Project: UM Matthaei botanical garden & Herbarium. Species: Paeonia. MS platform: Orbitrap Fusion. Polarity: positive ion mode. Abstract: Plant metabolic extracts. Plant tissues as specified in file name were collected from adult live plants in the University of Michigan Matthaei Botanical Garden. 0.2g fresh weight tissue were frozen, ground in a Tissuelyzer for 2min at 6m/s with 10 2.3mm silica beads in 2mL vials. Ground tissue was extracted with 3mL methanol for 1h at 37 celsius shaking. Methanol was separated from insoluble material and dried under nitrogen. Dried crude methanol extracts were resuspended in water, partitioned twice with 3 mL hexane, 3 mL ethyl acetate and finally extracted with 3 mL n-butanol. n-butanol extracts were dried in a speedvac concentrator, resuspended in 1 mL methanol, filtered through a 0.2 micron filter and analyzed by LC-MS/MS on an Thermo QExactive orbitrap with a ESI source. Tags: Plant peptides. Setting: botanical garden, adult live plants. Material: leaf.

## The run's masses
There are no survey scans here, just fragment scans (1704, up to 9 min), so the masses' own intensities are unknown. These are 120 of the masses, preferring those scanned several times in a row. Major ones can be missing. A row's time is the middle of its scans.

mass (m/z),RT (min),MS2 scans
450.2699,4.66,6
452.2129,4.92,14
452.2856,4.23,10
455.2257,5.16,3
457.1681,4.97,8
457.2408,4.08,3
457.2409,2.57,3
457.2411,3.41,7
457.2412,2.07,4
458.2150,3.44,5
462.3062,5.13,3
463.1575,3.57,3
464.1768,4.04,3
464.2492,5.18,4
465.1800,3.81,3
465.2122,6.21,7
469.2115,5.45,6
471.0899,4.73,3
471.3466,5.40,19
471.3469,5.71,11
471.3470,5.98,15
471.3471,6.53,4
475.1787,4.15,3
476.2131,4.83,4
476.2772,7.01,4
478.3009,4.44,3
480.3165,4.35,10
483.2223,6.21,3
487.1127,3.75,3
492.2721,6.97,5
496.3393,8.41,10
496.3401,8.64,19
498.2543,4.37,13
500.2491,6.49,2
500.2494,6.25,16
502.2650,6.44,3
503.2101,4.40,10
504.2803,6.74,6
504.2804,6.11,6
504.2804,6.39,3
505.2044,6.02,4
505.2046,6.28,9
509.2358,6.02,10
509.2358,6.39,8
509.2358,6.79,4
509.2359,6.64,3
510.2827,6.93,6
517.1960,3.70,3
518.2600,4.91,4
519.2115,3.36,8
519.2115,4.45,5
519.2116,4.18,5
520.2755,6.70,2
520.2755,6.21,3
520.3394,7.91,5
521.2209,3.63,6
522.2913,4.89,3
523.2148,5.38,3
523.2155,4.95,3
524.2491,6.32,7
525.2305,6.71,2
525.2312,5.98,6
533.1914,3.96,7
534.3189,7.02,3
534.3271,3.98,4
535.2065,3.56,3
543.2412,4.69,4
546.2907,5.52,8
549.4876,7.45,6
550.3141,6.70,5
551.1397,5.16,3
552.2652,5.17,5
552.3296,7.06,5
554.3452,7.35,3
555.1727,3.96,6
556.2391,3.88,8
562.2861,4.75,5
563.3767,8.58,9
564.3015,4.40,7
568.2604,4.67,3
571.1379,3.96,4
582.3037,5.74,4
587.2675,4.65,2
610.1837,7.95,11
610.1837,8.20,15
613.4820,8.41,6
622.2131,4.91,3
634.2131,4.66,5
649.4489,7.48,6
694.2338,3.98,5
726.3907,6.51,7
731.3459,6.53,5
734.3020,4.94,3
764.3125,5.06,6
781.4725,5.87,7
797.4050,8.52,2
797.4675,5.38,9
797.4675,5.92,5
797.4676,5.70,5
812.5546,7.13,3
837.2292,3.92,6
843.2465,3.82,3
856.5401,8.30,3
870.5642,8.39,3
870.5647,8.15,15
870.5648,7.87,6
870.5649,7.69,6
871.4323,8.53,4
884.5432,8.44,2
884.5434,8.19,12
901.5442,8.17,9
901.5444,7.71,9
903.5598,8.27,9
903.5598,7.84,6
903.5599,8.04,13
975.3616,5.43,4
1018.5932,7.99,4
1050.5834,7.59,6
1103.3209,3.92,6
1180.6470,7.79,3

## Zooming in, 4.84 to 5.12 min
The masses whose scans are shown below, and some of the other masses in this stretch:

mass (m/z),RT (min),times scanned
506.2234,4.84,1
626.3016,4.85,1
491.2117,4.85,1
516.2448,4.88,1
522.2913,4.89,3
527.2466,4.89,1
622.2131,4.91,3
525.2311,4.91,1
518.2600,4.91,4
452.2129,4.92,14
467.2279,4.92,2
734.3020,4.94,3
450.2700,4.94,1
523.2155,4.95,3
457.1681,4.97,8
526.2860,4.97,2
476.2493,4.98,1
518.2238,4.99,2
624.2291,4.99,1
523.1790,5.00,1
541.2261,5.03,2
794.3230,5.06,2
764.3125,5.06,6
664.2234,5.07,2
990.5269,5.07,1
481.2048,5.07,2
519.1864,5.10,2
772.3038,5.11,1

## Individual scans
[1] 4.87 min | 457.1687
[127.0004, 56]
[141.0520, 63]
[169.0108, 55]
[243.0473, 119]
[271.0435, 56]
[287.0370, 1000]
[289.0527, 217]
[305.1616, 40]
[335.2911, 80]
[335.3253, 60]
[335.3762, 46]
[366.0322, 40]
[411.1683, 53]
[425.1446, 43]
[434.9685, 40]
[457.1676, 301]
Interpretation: C19H30NaO11+; most likely C19H30O11 as [M+Na]+. No structure assigned.
Annotated peaks: 127.0004: C3H4NaO4+; 141.0520: C5H10NaO3+; 169.0108: C5H6NaO5+; 243.0473: C8H12NaO7+; 271.0435: C9H12NaO8+; 287.0370: C9H12NaO9+; 289.0527: C9H14NaO9+; 457.1676: precursor

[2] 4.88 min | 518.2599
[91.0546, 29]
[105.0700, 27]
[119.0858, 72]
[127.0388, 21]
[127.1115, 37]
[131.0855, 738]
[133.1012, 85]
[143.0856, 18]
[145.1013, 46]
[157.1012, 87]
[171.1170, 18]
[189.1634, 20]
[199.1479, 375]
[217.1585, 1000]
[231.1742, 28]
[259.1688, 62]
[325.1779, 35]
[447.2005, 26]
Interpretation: C24H40NO11+; most likely C24H36O11 as [M+NH4]+. No structure assigned.
Annotated peaks: 119.0858: C9H11+; 131.0855: C10H11+; 133.1012: C10H13+; 145.1013: C11H13+; 157.1012: C12H13+; 199.1479: C15H19+; 217.1585: C15H21O+; 259.1688: C17H23O2+

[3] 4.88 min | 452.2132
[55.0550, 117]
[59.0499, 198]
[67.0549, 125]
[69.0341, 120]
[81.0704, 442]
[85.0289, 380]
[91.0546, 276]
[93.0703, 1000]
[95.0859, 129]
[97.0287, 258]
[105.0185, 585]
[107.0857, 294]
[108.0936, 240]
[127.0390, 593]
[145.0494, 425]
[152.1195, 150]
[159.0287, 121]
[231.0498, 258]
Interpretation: Appears at about the same time as scan 1, and together they fit one molecule, C19H30O11, as [M+Na]+ there and [M+NH4]+ here. The ion is then C19H34NO11+.
Annotated peaks: 55.0550: C4H7+; 59.0499: C3H7O+; 67.0549: C5H7+; 69.0341: C4H5O+; 81.0704: C6H9+; 85.0289: C4H5O2+; 91.0546: C7H7+; 93.0703: C7H9+; 95.0859: C7H11+; 97.0287: C5H5O2+; 105.0185: C3H5O4+; 107.0857: C8H11+; 127.0390: C6H7O3+; 145.0494: C6H9O4+; 159.0287: C6H7O5+; 231.0498: C9H11O7+

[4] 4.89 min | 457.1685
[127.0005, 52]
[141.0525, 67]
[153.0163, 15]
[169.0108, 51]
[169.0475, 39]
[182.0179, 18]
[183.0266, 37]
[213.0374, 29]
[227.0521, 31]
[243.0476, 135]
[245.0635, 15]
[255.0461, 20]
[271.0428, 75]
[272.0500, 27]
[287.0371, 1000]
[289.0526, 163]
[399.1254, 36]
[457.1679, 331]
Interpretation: C19H30NaO11+; most likely C19H30O11 as [M+Na]+. No structure assigned.
Annotated peaks: 127.0005: C3H4NaO4+; 141.0525: C5H10NaO3+; 169.0108: C5H6NaO5+; 243.0476: C8H12NaO7+; 271.0428: C9H12NaO8+; 287.0371: C9H12NaO9+; 289.0526: C9H14NaO9+; 457.1679: precursor

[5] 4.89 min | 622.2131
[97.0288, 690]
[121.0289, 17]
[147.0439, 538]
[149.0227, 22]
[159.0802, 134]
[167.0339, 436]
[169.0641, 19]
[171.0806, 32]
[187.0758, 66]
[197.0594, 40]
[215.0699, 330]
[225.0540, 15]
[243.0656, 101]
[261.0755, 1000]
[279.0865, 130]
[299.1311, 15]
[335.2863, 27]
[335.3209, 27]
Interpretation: C29H36NO14+; most likely C29H32O14 as [M+NH4]+. No structure assigned. Likely class: Cinnamic acids and derivatives.
Annotated peaks: 97.0288: C5H5O2+; 147.0439: C9H7O2+; 159.0802: C11H11O+; 167.0339: C8H7O4+; 187.0758: C12H11O2+; 215.0699: C13H11O3+; 243.0656: C14H11O4+; 261.0755: C14H13O5+; 279.0865: C14H15O6+

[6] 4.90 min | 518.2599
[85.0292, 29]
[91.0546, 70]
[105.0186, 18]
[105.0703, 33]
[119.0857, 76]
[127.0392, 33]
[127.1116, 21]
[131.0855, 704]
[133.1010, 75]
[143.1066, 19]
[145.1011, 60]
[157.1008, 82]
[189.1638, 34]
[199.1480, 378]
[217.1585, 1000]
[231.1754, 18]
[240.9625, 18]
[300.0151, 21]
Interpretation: C24H40NO11+; most likely C24H36O11 as [M+NH4]+. No structure assigned.
Annotated peaks: 91.0546: C7H7+; 119.0857: C9H11+; 131.0855: C10H11+; 133.1010: C10H13+; 145.1011: C11H13+; 157.1008: C12H13+; 199.1480: C15H19+; 217.1585: C15H21O+

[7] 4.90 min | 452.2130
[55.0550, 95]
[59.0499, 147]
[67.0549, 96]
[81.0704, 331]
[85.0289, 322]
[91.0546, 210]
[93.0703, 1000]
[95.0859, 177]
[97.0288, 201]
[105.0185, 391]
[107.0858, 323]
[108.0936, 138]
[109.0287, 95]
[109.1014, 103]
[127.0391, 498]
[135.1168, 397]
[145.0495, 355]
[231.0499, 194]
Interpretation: Appears at about the same time as scan 1, and the two masses fit one molecule, C19H30O11, as [M+Na]+ there and [M+NH4]+ here. The ion is then C19H34NO11+.
Annotated peaks: 55.0550: C4H7+; 59.0499: C3H7O+; 67.0549: C5H7+; 81.0704: C6H9+; 85.0289: C4H5O2+; 91.0546: C7H7+; 93.0703: C7H9+; 95.0859: C7H11+; 97.0288: C5H5O2+; 105.0185: C3H5O4+; 107.0858: C8H11+; 109.0287: C6H5O2+; 109.1014: C8H13+; 127.0391: C6H7O3+; 135.1168: C10H15+; 145.0495: C6H9O4+; 231.0499: C9H11O7+

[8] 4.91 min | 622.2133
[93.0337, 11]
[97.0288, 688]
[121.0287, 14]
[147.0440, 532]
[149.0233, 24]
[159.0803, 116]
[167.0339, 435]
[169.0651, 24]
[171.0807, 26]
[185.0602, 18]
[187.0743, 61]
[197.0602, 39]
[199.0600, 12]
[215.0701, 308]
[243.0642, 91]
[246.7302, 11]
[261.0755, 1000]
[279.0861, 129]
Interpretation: C29H36NO14+; most likely C29H32O14 as [M+NH4]+. No structure assigned. Likely class: Cinnamic acids and derivatives.
Annotated peaks: 97.0288: C5H5O2+; 147.0440: C9H7O2+; 159.0803: C11H11O+; 167.0339: C8H7O4+; 215.0701: C13H11O3+; 261.0755: C14H13O5+; 279.0861: C14H15O6+

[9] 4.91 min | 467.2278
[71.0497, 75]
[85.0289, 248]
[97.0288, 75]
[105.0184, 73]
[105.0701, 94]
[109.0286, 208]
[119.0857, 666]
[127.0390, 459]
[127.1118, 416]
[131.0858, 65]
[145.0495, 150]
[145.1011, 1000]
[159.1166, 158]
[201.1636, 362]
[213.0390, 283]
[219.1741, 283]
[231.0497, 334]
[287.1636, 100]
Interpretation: Best ion formula, uncertain: C24H35O9+. Likely class: Prenol lipids.
Annotated peaks: 71.0497: C4H7O+; 85.0289: C4H5O2+; 97.0288: C5H5O2+; 105.0184: C3H5O4+; 105.0701: C8H9+; 109.0286: C6H5O2+; 119.0857: C9H11+; 127.0390: C6H7O3+; 127.1118: C8H15O+; 131.0858: C10H11+; 145.0495: C6H9O4+; 145.1011: C11H13+; 159.1166: C12H15+; 201.1636: C15H21+; 213.0390: C9H9O6+; 219.1741: C15H23O+; 231.0497: C9H11O7+; 287.1636: C18H23O3+

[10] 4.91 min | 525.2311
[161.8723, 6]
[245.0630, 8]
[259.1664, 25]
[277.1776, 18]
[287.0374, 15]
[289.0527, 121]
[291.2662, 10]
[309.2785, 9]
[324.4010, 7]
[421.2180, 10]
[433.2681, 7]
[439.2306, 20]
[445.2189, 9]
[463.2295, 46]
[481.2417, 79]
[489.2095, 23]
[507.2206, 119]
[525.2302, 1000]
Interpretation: C24H38NaO11+; most likely C24H38O11 as [M+Na]+. No structure assigned.
Annotated peaks: 245.0630: C8H14NaO7+; 259.1664: C15H24NaO2+; 277.1776: C15H26NaO3+; 287.0374: C9H12NaO9+; 289.0527: C9H14NaO9+; 309.2785: C20H37O2+; 439.2306: C21H36NaO8+ (loss of C3H2O3); 445.2189: C23H34NaO7+ (loss of CH4O4); 463.2295: C23H36NaO8+ (loss of CH2O3); 481.2417: C23H38NaO9+ (loss of CO2); 507.2206: C24H36NaO10+ (loss of H2O); 525.2302: precursor

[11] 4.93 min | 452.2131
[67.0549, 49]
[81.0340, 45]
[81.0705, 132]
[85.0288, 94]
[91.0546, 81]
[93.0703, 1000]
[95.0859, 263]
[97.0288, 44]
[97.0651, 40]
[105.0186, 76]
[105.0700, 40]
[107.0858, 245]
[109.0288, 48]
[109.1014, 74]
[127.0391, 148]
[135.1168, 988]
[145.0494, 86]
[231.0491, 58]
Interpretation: Comes out with scan 1, and together they fit one molecule, C19H30O11, as [M+Na]+ there and [M+NH4]+ here. So this ion is probably C19H34NO11+.
Annotated peaks: 67.0549: C5H7+; 81.0340: C5H5O+; 81.0705: C6H9+; 85.0288: C4H5O2+; 91.0546: C7H7+; 93.0703: C7H9+; 95.0859: C7H11+; 97.0288: C5H5O2+; 105.0186: C3H5O4+; 107.0858: C8H11+; 109.0288: C6H5O2+; 109.1014: C8H13+; 127.0391: C6H7O3+; 135.1168: C10H15+; 145.0494: C6H9O4+

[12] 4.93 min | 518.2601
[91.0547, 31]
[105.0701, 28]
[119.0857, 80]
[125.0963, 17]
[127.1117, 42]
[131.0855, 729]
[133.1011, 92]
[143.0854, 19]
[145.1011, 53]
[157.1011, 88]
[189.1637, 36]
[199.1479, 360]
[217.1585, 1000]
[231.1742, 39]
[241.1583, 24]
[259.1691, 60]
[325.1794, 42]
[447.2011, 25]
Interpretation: C24H40NO11+; most likely C24H36O11 as [M+NH4]+. No structure assigned.
Annotated peaks: 119.0857: C9H11+; 127.1117: C8H15O+; 131.0855: C10H11+; 133.1011: C10H13+; 145.1011: C11H13+; 157.1011: C12H13+; 199.1479: C15H19+; 217.1585: C15H21O+; 259.1691: C17H23O2+; 325.1794: C21H25O3+

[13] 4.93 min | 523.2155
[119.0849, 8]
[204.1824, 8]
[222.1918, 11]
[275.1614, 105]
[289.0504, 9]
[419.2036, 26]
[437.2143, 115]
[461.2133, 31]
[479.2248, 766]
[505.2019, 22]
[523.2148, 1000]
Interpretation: Elutes with scan 2, and the two masses fit one molecule, C24H36O11, as [M+NH4]+ there and [M+Na]+ here. So this ion is probably C24H36NaO11+.
Annotated peaks: 275.1614: C15H24NaO3+; 437.2143: C21H34NaO8+ (loss of C3H2O3); 479.2248: C23H36NaO9+ (loss of CO2); 523.2148: precursor

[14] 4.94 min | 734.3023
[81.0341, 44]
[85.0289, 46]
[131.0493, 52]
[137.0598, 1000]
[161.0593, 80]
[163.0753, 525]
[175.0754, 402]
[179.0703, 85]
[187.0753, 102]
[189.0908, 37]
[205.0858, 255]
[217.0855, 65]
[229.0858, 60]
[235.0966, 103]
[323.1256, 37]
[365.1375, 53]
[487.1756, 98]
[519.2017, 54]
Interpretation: C36H48NO15+; most likely C36H44O15 as [M+NH4]+. No structure assigned.
Annotated peaks: 81.0341: C5H5O+; 85.0289: C4H5O2+; 131.0493: C9H7O+; 137.0598: C8H9O2+; 161.0593: C10H9O2+; 163.0753: C10H11O2+; 175.0754: C11H11O2+; 179.0703: C10H11O3+; 187.0753: C12H11O2+; 205.0858: C12H13O3+; 217.0855: C13H13O3+; 229.0858: C14H13O3+; 235.0966: C13H15O4+

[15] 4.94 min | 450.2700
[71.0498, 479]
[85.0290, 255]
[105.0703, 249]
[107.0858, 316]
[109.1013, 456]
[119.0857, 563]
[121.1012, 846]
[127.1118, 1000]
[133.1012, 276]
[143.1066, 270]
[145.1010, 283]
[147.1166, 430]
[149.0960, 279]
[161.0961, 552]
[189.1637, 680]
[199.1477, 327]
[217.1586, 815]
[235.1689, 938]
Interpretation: C21H40NO9+; most likely C21H36O9 as [M+NH4]+. No structure assigned.
Annotated peaks: 71.0498: C4H7O+; 85.0290: C4H5O2+; 105.0703: C8H9+; 107.0858: C8H11+; 109.1013: C8H13+; 119.0857: C9H11+; 121.1012: C9H13+; 127.1118: C8H15O+; 133.1012: C10H13+; 143.1066: C8H15O2+; 145.1010: C11H13+; 147.1166: C11H15+; 149.0960: C10H13O+; 161.0961: C11H13O+; 189.1637: C14H21+; 199.1477: C15H19+; 217.1586: C15H21O+; 235.1689: C15H23O2+

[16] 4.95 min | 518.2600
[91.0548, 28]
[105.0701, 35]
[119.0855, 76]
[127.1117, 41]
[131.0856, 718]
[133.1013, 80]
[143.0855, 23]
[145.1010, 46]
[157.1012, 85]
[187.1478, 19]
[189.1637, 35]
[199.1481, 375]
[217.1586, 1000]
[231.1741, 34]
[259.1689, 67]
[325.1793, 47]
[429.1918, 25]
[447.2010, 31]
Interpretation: C24H40NO11+; most likely C24H36O11 as [M+NH4]+. No structure assigned.
Annotated peaks: 119.0855: C9H11+; 127.1117: C8H15O+; 131.0856: C10H11+; 133.1013: C10H13+; 145.1010: C11H13+; 157.1012: C12H13+; 199.1481: C15H19+; 217.1586: C15H21O+; 259.1689: C17H23O2+; 325.1793: C21H25O3+

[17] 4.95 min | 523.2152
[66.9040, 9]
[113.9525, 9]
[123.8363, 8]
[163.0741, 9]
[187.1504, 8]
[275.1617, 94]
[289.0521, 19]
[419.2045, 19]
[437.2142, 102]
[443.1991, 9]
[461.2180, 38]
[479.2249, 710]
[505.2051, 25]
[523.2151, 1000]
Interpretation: Appears at about the same time as scan 2, and the two masses fit one molecule, C24H36O11, as [M+NH4]+ there and [M+Na]+ here. So this ion is probably C24H36NaO11+.
Annotated peaks: 275.1617: C15H24NaO3+; 437.2142: C21H34NaO8+ (loss of C3H2O3); 479.2249: C23H36NaO9+ (loss of CO2); 523.2151: precursor

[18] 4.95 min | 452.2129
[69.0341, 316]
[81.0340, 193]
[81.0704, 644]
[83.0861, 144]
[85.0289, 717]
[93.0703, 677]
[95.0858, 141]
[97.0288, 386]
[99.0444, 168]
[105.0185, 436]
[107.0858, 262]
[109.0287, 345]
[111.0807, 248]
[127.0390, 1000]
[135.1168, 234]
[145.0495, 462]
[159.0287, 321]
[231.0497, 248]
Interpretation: Comes out with scan 1, and together they fit one molecule, C19H30O11, as [M+Na]+ there and [M+NH4]+ here. So this ion is probably C19H34NO11+.
Annotated peaks: 69.0341: C4H5O+; 81.0340: C5H5O+; 81.0704: C6H9+; 83.0861: C6H11+; 85.0289: C4H5O2+; 93.0703: C7H9+; 95.0858: C7H11+; 97.0288: C5H5O2+; 99.0444: C5H7O2+; 105.0185: C3H5O4+; 107.0858: C8H11+; 109.0287: C6H5O2+; 111.0807: C7H11O+; 127.0390: C6H7O3+; 135.1168: C10H15+; 145.0495: C6H9O4+; 159.0287: C6H7O5+; 231.0497: C9H11O7+

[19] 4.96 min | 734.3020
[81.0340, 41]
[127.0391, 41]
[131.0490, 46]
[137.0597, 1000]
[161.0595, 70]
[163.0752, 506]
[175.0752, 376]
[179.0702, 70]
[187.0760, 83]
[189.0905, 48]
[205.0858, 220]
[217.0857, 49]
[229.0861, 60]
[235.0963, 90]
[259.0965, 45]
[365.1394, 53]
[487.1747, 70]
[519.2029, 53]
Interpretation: C36H48NO15+; most likely C36H44O15 as [M+NH4]+. No structure assigned.
Annotated peaks: 81.0340: C5H5O+; 127.0391: C6H7O3+; 131.0490: C9H7O+; 137.0597: C8H9O2+; 161.0595: C10H9O2+; 163.0752: C10H11O2+; 175.0752: C11H11O2+; 179.0702: C10H11O3+; 187.0760: C12H11O2+; 189.0905: C12H13O2+; 205.0858: C12H13O3+; 217.0857: C13H13O3+; 229.0861: C14H13O3+; 235.0963: C13H15O4+; 259.0965: C15H15O4+; 365.1394: C22H21O5+

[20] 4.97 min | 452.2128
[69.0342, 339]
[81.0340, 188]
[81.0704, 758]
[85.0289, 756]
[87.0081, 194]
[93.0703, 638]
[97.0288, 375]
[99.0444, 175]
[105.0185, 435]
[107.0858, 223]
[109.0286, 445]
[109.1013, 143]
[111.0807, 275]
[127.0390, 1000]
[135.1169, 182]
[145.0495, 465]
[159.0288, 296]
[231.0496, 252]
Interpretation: Comes out with scan 1, and the two masses fit one molecule, C19H30O11, as [M+Na]+ there and [M+NH4]+ here. The ion is then C19H34NO11+.
Annotated peaks: 69.0342: C4H5O+; 81.0340: C5H5O+; 81.0704: C6H9+; 85.0289: C4H5O2+; 87.0081: C3H3O3+; 93.0703: C7H9+; 97.0288: C5H5O2+; 99.0444: C5H7O2+; 105.0185: C3H5O4+; 107.0858: C8H11+; 109.0286: C6H5O2+; 109.1013: C8H13+; 111.0807: C7H11O+; 127.0390: C6H7O3+; 135.1169: C10H15+; 145.0495: C6H9O4+; 159.0288: C6H7O5+; 231.0496: C9H11O7+

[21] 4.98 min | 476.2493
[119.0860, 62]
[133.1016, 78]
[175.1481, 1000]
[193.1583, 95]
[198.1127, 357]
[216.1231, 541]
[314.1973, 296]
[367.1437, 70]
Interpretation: Best ion formula, uncertain: C22H38NO10+.
Annotated peaks: 119.0860: C9H11+; 133.1016: C10H13+; 175.1481: C13H19+; 193.1583: C13H21O+; 198.1127: C10H16NO3+; 216.1231: C10H18NO4+; 314.1973: C16H28NO5+

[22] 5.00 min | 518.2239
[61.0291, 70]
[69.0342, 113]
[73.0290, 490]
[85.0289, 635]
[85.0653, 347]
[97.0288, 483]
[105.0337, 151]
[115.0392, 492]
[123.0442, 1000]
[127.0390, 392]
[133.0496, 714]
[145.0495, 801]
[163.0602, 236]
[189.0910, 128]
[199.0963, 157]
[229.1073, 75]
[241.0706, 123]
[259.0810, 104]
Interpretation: C23H36NO12+; most likely C23H32O12 as [M+NH4]+. No structure assigned.
Annotated peaks: 61.0291: C2H5O2+; 69.0342: C4H5O+; 73.0290: C3H5O2+; 85.0289: C4H5O2+; 85.0653: C5H9O+; 97.0288: C5H5O2+; 105.0337: C7H5O+; 115.0392: C5H7O3+; 123.0442: C7H7O2+; 127.0390: C6H7O3+; 133.0496: C5H9O4+; 145.0495: C6H9O4+; 163.0602: C6H11O5+; 189.0910: C12H13O2+; 199.0963: C10H15O4+; 229.1073: C11H17O5+; 241.0706: C11H13O6+; 259.0810: C11H15O7+

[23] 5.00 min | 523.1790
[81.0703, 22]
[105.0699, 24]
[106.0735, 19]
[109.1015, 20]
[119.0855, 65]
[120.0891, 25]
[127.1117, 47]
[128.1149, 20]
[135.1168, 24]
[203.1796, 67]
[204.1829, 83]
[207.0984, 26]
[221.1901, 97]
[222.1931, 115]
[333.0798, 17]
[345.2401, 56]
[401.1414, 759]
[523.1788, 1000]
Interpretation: Comes out with scan 22, and the two masses fit one molecule, C23H32O12, as [M+NH4]+ there and [M+Na]+ here. So this ion is probably C23H32NaO12+.
Annotated peaks: 119.0855: C9H11+; 127.1117: C8H15O+; 203.1796: C15H23+; 221.1901: C15H25O+; 401.1414: C16H26NaO10+; 523.1788: precursor

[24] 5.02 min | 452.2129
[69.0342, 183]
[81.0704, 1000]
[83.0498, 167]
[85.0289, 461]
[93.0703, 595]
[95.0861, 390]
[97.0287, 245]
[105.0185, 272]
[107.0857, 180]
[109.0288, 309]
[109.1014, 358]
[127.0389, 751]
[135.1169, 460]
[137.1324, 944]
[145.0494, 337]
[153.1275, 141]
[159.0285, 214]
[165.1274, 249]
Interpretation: Comes out with scan 1, and together they fit one molecule, C19H30O11, as [M+Na]+ there and [M+NH4]+ here. That would make the ion C19H34NO11+.
Annotated peaks: 69.0342: C4H5O+; 81.0704: C6H9+; 83.0498: C5H7O+; 85.0289: C4H5O2+; 93.0703: C7H9+; 95.0861: C7H11+; 97.0287: C5H5O2+; 105.0185: C3H5O4+; 107.0857: C8H11+; 109.0288: C6H5O2+; 109.1014: C8H13+; 127.0389: C6H7O3+; 135.1169: C10H15+; 137.1324: C10H17+; 145.0494: C6H9O4+; 153.1275: C10H17O+; 159.0285: C6H7O5+; 165.1274: C11H17O+

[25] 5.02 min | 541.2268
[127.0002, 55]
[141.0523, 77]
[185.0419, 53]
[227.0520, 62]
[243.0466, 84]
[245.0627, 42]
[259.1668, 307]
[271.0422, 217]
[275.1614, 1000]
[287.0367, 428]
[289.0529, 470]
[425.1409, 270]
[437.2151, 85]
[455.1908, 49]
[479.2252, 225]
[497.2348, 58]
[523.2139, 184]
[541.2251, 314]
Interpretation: C24H38NaO12+; most likely C24H38O12 as [M+Na]+. No structure assigned.
Annotated peaks: 127.0002: C3H4NaO4+; 141.0523: C5H10NaO3+; 185.0419: C6H10NaO5+; 227.0520: C8H12NaO6+; 245.0627: C8H14NaO7+; 259.1668: C15H24NaO2+; 271.0422: C9H12NaO8+; 275.1614: C15H24NaO3+; 287.0367: C9H12NaO9+; 289.0529: C9H14NaO9+; 425.1409: C18H26NaO10+; 437.2151: C21H34NaO8+; 455.1908: C22H31O10+; 479.2252: C23H36NaO9+ (loss of CH2O3); 497.2348: C23H38NaO10+ (loss of CO2); 523.2139: C24H36NaO11+ (loss of H2O); 541.2251: precursor

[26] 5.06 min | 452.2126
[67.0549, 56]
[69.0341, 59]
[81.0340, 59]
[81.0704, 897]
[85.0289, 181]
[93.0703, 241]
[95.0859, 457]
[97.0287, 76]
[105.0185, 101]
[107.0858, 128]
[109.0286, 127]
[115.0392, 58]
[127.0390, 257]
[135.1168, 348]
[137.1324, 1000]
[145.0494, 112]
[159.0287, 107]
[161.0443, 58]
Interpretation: Elutes with scan 1, and together they fit one molecule, C19H30O11, as [M+Na]+ there and [M+NH4]+ here. So this ion is probably C19H34NO11+.
Annotated peaks: 67.0549: C5H7+; 69.0341: C4H5O+; 81.0340: C5H5O+; 81.0704: C6H9+; 85.0289: C4H5O2+; 93.0703: C7H9+; 95.0859: C7H11+; 97.0287: C5H5O2+; 105.0185: C3H5O4+; 107.0858: C8H11+; 109.0286: C6H5O2+; 115.0392: C5H7O3+; 127.0390: C6H7O3+; 135.1168: C10H15+; 137.1324: C10H17+; 145.0494: C6H9O4+; 159.0287: C6H7O5+; 161.0443: C6H9O5+

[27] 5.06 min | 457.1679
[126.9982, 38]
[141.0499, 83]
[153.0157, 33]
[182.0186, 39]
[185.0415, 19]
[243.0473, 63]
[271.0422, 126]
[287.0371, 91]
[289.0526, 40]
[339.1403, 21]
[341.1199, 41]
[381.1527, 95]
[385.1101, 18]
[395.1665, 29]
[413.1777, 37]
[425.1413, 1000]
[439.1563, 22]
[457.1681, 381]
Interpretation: C19H30NaO11+; most likely C19H30O11 as [M+Na]+. No structure assigned.
Annotated peaks: 243.0473: C8H12NaO7+; 271.0422: C9H12NaO8+; 287.0371: C9H12NaO9+; 381.1527: C17H26NaO8+ (loss of C2H4O3); 425.1413: C18H26NaO10+ (loss of CH4O); 457.1681: precursor

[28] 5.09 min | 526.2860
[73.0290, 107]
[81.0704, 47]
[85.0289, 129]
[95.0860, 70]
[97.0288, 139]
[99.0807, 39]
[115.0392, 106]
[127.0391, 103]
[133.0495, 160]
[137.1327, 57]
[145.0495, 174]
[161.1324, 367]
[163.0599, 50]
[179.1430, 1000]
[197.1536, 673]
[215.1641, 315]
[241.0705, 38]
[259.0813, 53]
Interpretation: Level 3: related to the [M+NH4]+ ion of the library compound, CC(C=CC1(O)C(C)CC(=O)CC1(C)C)OC1OC(COC2OCC(O)C(O)C2O)C(O)C(O)C1O, with -C (-12.0000 Da). Likely C23H40O12, observed as [M+NH4]+. The link is tentative.
Annotated peaks: 73.0290: C3H5O2+; 81.0704: C6H9+; 85.0289: C4H5O2+; 95.0860: C7H11+; 97.0288: C5H5O2+; 99.0807: C6H11O+; 115.0392: C5H7O3+; 133.0495: C5H9O4+; 137.1327: C10H17+; 161.1324: C12H17+; 179.1430: C12H19O+; 197.1536: C12H21O2+; 259.0813: C11H15O7+

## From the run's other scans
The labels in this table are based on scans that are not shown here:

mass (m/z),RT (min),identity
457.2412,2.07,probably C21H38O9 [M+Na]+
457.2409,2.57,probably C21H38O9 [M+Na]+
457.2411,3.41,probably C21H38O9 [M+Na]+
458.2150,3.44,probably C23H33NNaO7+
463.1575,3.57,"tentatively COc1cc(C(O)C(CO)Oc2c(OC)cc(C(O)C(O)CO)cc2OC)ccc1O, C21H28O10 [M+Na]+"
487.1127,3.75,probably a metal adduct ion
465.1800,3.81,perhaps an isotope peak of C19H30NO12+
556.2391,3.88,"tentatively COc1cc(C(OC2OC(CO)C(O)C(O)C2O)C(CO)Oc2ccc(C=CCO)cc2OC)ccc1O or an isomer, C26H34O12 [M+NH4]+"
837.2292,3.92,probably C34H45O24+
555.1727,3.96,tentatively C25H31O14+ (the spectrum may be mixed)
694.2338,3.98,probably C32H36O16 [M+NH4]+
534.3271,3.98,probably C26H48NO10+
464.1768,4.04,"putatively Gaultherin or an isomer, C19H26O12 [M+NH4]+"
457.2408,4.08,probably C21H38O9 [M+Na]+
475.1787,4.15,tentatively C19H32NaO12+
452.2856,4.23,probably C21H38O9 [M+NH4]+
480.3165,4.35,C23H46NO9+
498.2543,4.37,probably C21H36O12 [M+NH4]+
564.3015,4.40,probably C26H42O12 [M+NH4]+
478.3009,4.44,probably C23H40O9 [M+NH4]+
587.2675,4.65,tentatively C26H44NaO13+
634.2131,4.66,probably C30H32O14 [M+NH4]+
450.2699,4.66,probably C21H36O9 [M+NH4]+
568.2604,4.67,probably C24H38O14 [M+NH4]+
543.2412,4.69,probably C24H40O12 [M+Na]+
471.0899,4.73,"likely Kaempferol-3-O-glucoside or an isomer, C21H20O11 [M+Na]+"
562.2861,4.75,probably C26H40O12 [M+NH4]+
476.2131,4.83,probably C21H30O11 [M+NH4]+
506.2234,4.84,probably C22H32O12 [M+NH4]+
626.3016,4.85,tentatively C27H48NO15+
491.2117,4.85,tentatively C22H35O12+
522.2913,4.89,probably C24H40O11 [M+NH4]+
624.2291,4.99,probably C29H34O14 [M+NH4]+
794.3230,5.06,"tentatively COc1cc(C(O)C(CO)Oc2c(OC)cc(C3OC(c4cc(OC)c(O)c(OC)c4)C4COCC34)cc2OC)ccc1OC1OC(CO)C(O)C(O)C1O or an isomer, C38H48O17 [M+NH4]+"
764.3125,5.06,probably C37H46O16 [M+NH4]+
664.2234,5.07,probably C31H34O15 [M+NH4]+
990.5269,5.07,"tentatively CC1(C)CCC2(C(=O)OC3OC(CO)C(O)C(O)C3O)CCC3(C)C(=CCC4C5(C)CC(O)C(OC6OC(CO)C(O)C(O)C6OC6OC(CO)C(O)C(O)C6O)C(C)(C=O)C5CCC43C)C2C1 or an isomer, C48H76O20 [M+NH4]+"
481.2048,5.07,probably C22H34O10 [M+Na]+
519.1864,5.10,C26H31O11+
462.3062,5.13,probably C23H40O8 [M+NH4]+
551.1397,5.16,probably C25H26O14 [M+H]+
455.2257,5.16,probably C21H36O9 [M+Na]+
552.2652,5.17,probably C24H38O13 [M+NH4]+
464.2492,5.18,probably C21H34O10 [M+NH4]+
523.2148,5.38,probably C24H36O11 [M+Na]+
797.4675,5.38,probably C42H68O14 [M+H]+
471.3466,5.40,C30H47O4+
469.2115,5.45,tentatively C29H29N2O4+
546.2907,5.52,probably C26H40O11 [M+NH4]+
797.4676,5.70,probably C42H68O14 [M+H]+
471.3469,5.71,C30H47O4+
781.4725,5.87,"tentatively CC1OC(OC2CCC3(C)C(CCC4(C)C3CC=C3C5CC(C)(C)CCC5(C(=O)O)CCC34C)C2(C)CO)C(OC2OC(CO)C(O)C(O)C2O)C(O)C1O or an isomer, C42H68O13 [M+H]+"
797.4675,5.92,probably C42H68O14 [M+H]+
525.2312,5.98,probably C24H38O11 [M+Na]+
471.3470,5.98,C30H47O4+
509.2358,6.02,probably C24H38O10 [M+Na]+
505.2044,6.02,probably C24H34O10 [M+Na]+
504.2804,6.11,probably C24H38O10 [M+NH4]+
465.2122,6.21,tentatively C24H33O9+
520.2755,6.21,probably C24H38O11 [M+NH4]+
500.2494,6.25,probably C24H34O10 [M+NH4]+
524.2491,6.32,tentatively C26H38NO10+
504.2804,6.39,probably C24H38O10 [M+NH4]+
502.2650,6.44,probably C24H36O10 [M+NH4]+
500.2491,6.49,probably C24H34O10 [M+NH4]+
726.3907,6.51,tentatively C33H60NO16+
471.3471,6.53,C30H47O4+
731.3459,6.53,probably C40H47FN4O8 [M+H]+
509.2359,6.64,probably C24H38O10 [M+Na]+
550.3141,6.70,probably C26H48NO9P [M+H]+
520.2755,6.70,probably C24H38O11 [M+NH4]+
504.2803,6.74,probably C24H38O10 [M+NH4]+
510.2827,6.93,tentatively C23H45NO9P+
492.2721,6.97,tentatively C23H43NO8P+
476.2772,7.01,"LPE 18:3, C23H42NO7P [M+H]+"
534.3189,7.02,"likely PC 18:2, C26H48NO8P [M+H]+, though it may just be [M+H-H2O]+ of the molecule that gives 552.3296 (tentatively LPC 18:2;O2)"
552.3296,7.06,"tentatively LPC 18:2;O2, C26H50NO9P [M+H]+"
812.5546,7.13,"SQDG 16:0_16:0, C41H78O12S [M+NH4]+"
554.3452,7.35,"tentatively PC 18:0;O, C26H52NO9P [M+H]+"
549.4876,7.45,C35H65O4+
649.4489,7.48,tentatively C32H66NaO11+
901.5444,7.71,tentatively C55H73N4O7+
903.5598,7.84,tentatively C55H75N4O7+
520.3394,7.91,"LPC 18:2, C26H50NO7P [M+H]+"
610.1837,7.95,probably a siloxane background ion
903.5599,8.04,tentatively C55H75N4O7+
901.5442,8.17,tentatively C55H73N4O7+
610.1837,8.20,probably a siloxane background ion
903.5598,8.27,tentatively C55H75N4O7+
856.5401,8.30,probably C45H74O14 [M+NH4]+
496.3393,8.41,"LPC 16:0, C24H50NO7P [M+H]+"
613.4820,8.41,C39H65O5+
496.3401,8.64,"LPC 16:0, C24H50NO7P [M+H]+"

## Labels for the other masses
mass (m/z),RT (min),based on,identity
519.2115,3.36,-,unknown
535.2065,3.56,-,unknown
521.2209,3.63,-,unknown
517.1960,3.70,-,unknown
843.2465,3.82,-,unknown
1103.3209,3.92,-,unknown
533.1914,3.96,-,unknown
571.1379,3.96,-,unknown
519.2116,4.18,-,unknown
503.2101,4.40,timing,probably [M+Na]+ of the molecule that gives 498.2543 (C21H36O12)
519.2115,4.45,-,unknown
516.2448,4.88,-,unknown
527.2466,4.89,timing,probably [M+Na]+ of the molecule that gives 522.2913 (C24H40O11)
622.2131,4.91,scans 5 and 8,probably C29H32O14 [M+NH4]+
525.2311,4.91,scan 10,probably C24H38O11 [M+Na]+
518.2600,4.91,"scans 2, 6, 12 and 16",probably C24H36O11 [M+NH4]+
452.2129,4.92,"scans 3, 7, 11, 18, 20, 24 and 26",probably C19H30O11 [M+NH4]+
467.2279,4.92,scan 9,tentatively C24H35O9+
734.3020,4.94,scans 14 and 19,probably C36H44O15 [M+NH4]+
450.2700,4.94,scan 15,probably C21H36O9 [M+NH4]+
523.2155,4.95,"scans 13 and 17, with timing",probably [M+Na]+ of the molecule that gives 518.2600 (C24H36O11)
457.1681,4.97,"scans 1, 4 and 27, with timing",probably [M+Na]+ of the molecule that gives 452.2129 (C19H30O11)
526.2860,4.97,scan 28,probably C23H40O12 [M+NH4]+
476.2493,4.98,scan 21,tentatively C22H38NO10+
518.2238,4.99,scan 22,probably C23H32O12 [M+NH4]+
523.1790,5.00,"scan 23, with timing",probably [M+Na]+ of the molecule that gives 518.2238 (C23H32O12)
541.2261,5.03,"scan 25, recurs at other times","probably C24H38O12 [M+Na]+ (perhaps background, or a peak's tail)"
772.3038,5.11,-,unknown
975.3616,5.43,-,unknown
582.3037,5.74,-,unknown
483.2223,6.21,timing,probably [M+H]+ of the molecule that gives 500.2494 (C24H34O10)
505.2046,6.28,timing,probably [M+Na]+ of the molecule that gives 500.2494 (C24H34O10)
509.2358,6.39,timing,probably [M+Na]+ of the molecule that gives 504.2804 (C24H38O10)
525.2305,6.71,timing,probably [M+Na]+ of the molecule that gives 520.2755 (C24H38O11)
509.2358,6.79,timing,probably [M+Na]+ of the molecule that gives 504.2803 (C24H38O10)
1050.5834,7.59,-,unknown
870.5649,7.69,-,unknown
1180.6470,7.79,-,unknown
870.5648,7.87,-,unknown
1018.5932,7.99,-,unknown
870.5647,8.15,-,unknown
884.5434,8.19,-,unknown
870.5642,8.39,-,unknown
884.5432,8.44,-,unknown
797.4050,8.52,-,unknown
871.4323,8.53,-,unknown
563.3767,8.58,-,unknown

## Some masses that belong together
- At 4.37 min, 2 masses probably come from one molecule, C21H36O12: 498.2543 [M+NH4]+ and 503.2101 [M+Na]+.
- At 4.89 min, 2 masses probably come from one molecule, C24H40O11: 522.2913 [M+NH4]+ and 527.2466 [M+Na]+.
- At 4.91 min, 2 masses probably come from one molecule, C24H36O11: 518.2600 [M+NH4]+ and 523.2155 [M+Na]+.
- At 4.92 min, 2 masses probably come from one molecule, C19H30O11: 452.2129 [M+NH4]+ and 457.1681 [M+Na]+.
- At 4.99 min, 2 masses probably come from one molecule, C23H32O12: 518.2238 [M+NH4]+ and 523.1790 [M+Na]+.
- At 6.25 min, 3 masses probably come from one molecule, C24H34O10: 500.2494 [M+NH4]+, 483.2223 [M+H]+ and 505.2046 [M+Na]+.
- At 6.39 min, 2 masses probably come from one molecule, C24H38O10: 504.2804 [M+NH4]+ and 509.2358 [M+Na]+.
- At 6.70 min, 2 masses probably come from one molecule, C24H38O11: 520.2755 [M+NH4]+ and 525.2305 [M+Na]+.
- At 6.74 min, 2 masses probably come from one molecule, C24H38O10: 504.2803 [M+NH4]+ and 509.2358 [M+Na]+.